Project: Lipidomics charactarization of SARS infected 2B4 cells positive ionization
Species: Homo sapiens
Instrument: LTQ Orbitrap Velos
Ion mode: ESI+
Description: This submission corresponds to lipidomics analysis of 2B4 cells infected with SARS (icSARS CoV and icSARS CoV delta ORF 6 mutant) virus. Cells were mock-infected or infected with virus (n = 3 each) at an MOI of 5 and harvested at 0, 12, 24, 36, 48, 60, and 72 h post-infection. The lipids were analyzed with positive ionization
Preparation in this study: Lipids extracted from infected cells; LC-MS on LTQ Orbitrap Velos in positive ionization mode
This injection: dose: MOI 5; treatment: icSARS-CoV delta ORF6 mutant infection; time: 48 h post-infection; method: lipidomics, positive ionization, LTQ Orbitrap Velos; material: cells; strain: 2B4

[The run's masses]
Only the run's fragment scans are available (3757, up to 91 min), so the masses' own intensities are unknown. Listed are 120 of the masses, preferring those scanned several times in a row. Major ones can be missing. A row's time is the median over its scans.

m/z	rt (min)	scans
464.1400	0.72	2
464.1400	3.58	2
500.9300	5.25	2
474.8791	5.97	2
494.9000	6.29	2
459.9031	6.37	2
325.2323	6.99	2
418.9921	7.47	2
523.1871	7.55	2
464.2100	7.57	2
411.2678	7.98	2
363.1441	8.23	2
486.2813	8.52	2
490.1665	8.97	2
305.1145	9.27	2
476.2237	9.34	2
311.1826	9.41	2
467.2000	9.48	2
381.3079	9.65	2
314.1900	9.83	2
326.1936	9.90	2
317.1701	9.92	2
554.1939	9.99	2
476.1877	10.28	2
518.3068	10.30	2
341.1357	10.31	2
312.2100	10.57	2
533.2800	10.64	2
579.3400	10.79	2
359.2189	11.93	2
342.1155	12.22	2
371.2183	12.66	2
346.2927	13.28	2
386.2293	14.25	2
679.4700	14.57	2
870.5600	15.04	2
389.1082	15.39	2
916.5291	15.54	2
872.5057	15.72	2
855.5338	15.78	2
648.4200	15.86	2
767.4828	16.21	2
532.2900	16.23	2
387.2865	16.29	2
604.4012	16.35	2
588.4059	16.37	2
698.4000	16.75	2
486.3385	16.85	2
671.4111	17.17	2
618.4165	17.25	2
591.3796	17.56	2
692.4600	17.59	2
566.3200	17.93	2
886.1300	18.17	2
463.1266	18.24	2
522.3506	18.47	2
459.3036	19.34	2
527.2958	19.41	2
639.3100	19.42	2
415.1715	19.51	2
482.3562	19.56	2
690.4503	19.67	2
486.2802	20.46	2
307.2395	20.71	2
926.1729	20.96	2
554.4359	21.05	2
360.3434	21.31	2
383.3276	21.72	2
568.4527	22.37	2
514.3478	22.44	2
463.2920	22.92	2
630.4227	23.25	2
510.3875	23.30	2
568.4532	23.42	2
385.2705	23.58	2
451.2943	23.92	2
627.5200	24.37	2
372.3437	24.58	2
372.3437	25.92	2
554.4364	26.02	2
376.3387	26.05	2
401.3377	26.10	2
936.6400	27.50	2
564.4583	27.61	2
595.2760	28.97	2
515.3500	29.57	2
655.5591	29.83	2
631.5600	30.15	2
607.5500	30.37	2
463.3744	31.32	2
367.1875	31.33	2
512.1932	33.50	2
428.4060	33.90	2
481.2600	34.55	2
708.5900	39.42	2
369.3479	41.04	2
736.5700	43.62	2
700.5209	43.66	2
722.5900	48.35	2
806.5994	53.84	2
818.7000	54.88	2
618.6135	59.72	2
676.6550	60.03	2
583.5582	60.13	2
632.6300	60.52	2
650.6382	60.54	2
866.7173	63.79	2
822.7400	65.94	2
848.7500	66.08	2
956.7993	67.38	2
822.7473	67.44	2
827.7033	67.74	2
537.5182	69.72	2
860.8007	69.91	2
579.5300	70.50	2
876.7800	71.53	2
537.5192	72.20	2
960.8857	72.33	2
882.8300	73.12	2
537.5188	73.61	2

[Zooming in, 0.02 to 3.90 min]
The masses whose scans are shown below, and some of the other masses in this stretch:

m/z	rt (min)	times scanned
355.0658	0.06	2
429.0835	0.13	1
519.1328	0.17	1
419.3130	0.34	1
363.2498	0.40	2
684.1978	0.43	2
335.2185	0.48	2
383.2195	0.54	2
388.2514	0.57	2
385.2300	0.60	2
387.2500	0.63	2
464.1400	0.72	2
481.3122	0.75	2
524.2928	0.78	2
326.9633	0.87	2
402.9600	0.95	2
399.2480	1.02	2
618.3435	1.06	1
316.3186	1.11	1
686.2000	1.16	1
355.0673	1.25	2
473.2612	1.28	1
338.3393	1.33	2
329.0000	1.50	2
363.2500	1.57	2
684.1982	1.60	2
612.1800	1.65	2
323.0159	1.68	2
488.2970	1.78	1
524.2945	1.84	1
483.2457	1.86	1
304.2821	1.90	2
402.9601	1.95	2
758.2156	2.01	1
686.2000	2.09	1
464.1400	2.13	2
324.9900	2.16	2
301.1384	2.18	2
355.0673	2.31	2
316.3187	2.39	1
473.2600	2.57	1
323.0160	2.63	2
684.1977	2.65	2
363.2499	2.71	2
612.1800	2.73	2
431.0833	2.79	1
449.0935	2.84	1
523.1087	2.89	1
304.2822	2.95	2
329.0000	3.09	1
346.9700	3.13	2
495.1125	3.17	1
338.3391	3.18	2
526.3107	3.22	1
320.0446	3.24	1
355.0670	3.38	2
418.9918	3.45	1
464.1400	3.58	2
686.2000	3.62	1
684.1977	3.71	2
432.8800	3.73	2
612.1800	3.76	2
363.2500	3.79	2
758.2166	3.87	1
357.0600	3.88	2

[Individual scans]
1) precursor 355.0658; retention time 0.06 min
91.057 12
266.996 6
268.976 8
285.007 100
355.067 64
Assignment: Likely siloxane background ion. Estimated probability 0.95.

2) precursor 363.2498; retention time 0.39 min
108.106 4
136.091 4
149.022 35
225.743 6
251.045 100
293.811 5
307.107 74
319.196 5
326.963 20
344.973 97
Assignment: Tentative composition C22H35O4+. Much of the strong signal is not assigned to this ion.

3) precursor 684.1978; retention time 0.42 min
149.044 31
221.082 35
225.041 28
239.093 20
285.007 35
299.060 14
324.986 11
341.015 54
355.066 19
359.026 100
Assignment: Likely siloxane background ion. Estimated probability 0.95.

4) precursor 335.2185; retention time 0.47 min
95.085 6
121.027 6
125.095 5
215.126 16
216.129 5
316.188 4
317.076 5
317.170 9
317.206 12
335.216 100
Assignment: By mass alone: 95.085 C7H11+.

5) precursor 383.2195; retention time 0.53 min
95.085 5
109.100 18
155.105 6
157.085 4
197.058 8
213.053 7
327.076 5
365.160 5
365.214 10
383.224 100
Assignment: By mass alone: 157.085 C8H13O3+, 155.105 C9H15O2+, 109.100 C8H13+, 95.085 C7H11+.

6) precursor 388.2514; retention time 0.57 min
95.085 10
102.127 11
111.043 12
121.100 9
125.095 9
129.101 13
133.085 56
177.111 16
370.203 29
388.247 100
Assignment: By mass alone: 133.085 C6H13O3+, 125.095 C8H13O+, 121.100 C9H13+, 102.127 C6H16N+, 95.085 C7H11+. Often a marker: 133.085 (polyethylene glycol unit); isomers are possible.

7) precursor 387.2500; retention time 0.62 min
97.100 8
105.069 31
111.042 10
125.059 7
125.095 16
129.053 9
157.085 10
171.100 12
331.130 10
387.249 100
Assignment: Tentative formulas, best first: C24H35O4+ 0.75. If C24H35O4+: fragments: 171.100 C9H15O3+, 157.085 C8H13O3+, 129.053 C6H9O3+, 125.095 C8H13O+, 125.059 C7H9O2+, 111.042 C6H7O2+, 105.069 C8H9+, 97.100 C7H13+.

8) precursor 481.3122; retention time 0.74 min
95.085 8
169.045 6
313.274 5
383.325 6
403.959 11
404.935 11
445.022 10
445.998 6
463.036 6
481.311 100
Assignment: By mass alone: 95.085 C7H11+.

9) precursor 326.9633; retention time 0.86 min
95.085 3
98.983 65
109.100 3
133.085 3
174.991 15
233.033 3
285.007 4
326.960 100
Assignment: By mass alone: 109.100 C8H13+, 95.085 C7H11+.

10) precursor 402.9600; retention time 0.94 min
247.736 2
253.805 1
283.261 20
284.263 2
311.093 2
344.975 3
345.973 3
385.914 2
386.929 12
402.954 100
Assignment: Likely inorganic or metal-containing ion. A better scan would help confirm this. Estimated probability 0.78.

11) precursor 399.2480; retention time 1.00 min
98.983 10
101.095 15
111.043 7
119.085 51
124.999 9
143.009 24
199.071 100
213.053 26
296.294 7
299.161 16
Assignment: [M+H]+ of C18H39O7P; best candidate, uncertain: Tri(butoxyethyl)phosphate, CCCCOCCOP(=O)(OCCOCCCC)OCCOCCCC. Estimated probability 0.61. Class: Organic phosphoric acids and derivatives.
Peak formulas, by exact mass:
98.983 H4O4P+
101.095 C6H13O+
111.043 C6H7O2+
119.085 C9H11+
124.999 C2H6O4P+
143.009 C2H8O5P+
199.071 C6H16O5P+
299.161 C12H28O6P+
Candidates for C18H39O7P [M+H]+, with the chance of each:
Tri(butoxyethyl)phosphate, CCCCOCCOP(=O)(OCCOCCCC)OCCOCCCC (61%)
tris[1-(2-methylpropoxy)ethyl] phosphate, CC(C)COC(C)OP(=O)(OC(C)OCC(C)C)OC(C)OCC(C)C (5%)
tris[2-(2-methylpropoxy)ethyl] phosphate, CC(C)COCCOP(=O)(OCCOCC(C)C)OCCOCC(C)C (3%)
something else (31%)

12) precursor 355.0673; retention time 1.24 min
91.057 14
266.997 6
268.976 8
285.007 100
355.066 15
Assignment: Likely siloxane background ion. Estimated probability 0.95.

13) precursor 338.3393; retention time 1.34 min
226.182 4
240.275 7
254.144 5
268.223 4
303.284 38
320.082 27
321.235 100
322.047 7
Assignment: Composition C22H44NO+; not identified further. A better scan would help confirm this. Much of the strong signal is not assigned to this ion.

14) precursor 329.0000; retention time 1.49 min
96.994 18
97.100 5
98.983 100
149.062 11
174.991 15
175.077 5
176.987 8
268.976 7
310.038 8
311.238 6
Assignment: Tentative composition C10H14KN2O4S2+. Estimated probability 0.50.
Peak formulas, by exact mass:
96.994 CH5O3S+
97.100 C7H13+
98.983 C2H4KO2+
149.062 C6H13O2S+
176.987 C6H6KN2S+
Candidates for C10H14N2O4S2 [M+K]+, with the chance of each:
sultiame, NS(=O)(=O)c1ccc(N2CCCCS2(=O)=O)cc1 (43%)
something else (57%)

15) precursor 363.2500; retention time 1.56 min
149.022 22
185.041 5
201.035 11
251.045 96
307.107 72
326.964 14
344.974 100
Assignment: Tentative composition C22H35O4+. Much of the strong signal is not assigned to this ion.

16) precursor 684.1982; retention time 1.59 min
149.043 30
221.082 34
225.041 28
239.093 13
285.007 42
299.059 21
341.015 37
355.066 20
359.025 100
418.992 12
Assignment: Likely siloxane background ion. Estimated probability 0.95.

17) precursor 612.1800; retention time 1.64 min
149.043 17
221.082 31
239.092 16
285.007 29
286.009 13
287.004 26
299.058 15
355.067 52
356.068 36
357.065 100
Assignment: Likely siloxane background ion. A better scan would help confirm this. Estimated probability 0.93.

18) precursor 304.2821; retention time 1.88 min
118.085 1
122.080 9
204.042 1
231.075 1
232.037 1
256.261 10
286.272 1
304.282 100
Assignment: Tentatively N,N-bis(2-hydroxyethyl)tridecan-1-amine oxide, CCCCCCCCCCCCC[N+]([O-])(CCO)CCO or a related isomer (C17H37NO3, [M+H]+). Estimated probability 0.52. Class: Organonitrogen compounds.
Peak formulas, by exact mass:
118.085 C5H12NO2+
122.080 C4H12NO3+
256.261 C16H34NO+ (CH4O2 lost)
286.272 C17H36NO2+ (H2O lost)
304.282 precursor
Candidates for C17H37NO3 [M+H]+, with the chance of each:
N,N-bis(2-hydroxyethyl)tridecan-1-amine oxide, CCCCCCCCCCCCC[N+]([O-])(CCO)CCO (39%)
something else (61%)

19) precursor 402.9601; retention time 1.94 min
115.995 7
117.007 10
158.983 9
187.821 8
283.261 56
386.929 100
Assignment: Likely inorganic or metal-containing ion. A better scan would help confirm this. Estimated probability 0.78.

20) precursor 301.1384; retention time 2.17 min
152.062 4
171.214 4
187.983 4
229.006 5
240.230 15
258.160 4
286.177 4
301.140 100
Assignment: Tentative composition C16H22NaO4+. A better scan would help confirm this.

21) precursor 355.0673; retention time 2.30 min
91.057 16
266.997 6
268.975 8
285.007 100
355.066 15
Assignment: Likely siloxane background ion. Estimated probability 0.95.

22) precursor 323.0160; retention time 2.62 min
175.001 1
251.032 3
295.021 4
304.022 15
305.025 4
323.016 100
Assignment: Tentative composition C9H13N2O7P2+. A better scan would help confirm this.

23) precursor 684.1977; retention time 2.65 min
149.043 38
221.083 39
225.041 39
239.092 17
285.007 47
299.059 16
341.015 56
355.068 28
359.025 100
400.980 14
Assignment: Likely siloxane background ion. Estimated probability 0.95.

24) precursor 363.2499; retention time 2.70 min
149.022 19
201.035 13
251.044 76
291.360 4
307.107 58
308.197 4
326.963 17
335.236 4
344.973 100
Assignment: Tentative composition C22H35O4+. Much of the strong signal is not assigned to this ion.

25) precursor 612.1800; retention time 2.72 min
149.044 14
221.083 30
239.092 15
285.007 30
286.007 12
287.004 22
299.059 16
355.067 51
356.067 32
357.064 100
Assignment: Likely siloxane background ion. A better scan would help confirm this. Estimated probability 0.93.

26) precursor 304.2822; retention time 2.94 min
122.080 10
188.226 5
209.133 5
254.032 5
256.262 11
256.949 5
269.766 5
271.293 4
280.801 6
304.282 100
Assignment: Tentative composition C17H38NO3+.

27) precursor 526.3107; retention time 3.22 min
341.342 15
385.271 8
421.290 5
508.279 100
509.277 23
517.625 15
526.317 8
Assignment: Tentative formulas, best first: C31H44NO6+ 0.08.

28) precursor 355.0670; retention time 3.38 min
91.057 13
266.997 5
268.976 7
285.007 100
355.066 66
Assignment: Likely siloxane background ion. Estimated probability 0.95.

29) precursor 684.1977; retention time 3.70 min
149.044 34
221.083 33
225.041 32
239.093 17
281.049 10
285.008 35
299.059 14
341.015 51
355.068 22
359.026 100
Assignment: Likely siloxane background ion. Estimated probability 0.95.

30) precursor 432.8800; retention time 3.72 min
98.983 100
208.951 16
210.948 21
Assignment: Likely inorganic or metal-containing ion. Estimated probability 0.80.

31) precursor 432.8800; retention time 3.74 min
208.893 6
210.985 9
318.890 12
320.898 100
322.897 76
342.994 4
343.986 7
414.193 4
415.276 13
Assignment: Likely inorganic or metal-containing ion. Estimated probability 0.80.

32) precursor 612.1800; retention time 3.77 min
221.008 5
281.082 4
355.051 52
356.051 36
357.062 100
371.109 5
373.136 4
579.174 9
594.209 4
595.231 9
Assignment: Likely siloxane background ion. A better scan would help confirm this. Estimated probability 0.93.

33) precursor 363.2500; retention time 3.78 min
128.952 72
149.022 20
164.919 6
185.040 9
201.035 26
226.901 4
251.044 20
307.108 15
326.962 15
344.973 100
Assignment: Tentative composition C22H35O4+. Much of the strong signal is not assigned to this ion.

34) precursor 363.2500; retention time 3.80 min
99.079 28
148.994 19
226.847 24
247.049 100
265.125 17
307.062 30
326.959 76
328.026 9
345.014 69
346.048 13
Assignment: Tentative composition C22H35O4+. Much of the strong signal is not assigned to this ion.

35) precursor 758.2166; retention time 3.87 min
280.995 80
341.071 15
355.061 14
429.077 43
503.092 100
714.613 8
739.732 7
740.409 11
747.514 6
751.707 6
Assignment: Likely siloxane background ion. A better scan would help confirm this. Estimated probability 0.93.

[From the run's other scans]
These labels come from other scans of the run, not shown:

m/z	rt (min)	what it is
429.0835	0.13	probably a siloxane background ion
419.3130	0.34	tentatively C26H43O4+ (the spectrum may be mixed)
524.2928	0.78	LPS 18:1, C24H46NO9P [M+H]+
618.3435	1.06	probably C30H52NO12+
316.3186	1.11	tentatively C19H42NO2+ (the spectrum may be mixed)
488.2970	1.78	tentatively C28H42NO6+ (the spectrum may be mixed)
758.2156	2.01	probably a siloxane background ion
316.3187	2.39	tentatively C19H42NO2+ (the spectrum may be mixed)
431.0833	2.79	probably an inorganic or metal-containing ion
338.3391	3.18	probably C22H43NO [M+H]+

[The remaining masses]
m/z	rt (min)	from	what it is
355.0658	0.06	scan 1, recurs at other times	probably a siloxane background ion (perhaps background, or a peak's tail)
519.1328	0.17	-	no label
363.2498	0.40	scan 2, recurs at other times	tentatively C22H35O4+ (the spectrum may be mixed) (perhaps background, or a peak's tail)
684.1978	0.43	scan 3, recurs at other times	probably a siloxane background ion (perhaps background, or a peak's tail)
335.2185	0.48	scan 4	no label
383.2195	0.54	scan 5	no label
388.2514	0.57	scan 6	no label
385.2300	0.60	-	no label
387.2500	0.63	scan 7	no label
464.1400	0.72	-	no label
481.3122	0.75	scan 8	no label
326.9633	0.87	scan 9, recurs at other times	no label (perhaps background, or a peak's tail)
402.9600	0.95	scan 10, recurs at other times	probably an inorganic or metal-containing ion (perhaps background, or a peak's tail)
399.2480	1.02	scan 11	tentatively Tri(butoxyethyl)phosphate, C18H39O7P [M+H]+, usually a lab contaminant
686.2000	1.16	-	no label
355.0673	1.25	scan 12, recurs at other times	probably a siloxane background ion (perhaps background, or a peak's tail)
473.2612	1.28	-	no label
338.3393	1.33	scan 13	probably C22H44NO+ (the spectrum may be mixed)
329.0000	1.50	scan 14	tentatively C10H14KN2O4S2+
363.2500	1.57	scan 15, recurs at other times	tentatively C22H35O4+ (the spectrum may be mixed) (perhaps background, or a peak's tail)
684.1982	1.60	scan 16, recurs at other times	probably a siloxane background ion (perhaps background, or a peak's tail)
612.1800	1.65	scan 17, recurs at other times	probably a siloxane background ion (perhaps background, or a peak's tail)
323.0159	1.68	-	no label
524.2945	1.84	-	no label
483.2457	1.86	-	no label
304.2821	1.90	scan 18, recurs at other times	tentatively N,N-bis(2-hydroxyethyl)tridecan-1-amine oxide or an isomer, C17H37NO3 [M+H]+, usually a lab contaminant (perhaps background, or a peak's tail)
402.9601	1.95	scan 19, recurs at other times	probably an inorganic or metal-containing ion (perhaps background, or a peak's tail)
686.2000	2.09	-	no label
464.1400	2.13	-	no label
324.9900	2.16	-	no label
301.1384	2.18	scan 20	tentatively C16H22NaO4+
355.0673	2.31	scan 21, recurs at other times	probably a siloxane background ion (perhaps background, or a peak's tail)
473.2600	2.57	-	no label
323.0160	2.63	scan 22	tentatively C9H13N2O7P2+
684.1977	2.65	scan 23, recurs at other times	probably a siloxane background ion (perhaps background, or a peak's tail)
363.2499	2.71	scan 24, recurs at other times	tentatively C22H35O4+ (the spectrum may be mixed) (perhaps background, or a peak's tail)
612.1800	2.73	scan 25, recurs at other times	probably a siloxane background ion (perhaps background, or a peak's tail)
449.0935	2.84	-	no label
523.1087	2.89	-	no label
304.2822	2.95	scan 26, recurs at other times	tentatively C17H38NO3+ (perhaps background, or a peak's tail)
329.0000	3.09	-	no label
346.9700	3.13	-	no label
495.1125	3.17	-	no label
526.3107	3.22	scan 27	no label
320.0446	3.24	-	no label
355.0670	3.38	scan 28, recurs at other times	probably a siloxane background ion (perhaps background, or a peak's tail)
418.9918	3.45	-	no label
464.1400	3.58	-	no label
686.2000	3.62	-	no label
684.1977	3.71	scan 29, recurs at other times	probably a siloxane background ion (perhaps background, or a peak's tail)
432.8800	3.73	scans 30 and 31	probably an inorganic or metal-containing ion
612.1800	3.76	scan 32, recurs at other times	probably a siloxane background ion (perhaps background, or a peak's tail)
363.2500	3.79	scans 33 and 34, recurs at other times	tentatively C22H35O4+ (the spectrum may be mixed) (perhaps background, or a peak's tail)
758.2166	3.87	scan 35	probably a siloxane background ion
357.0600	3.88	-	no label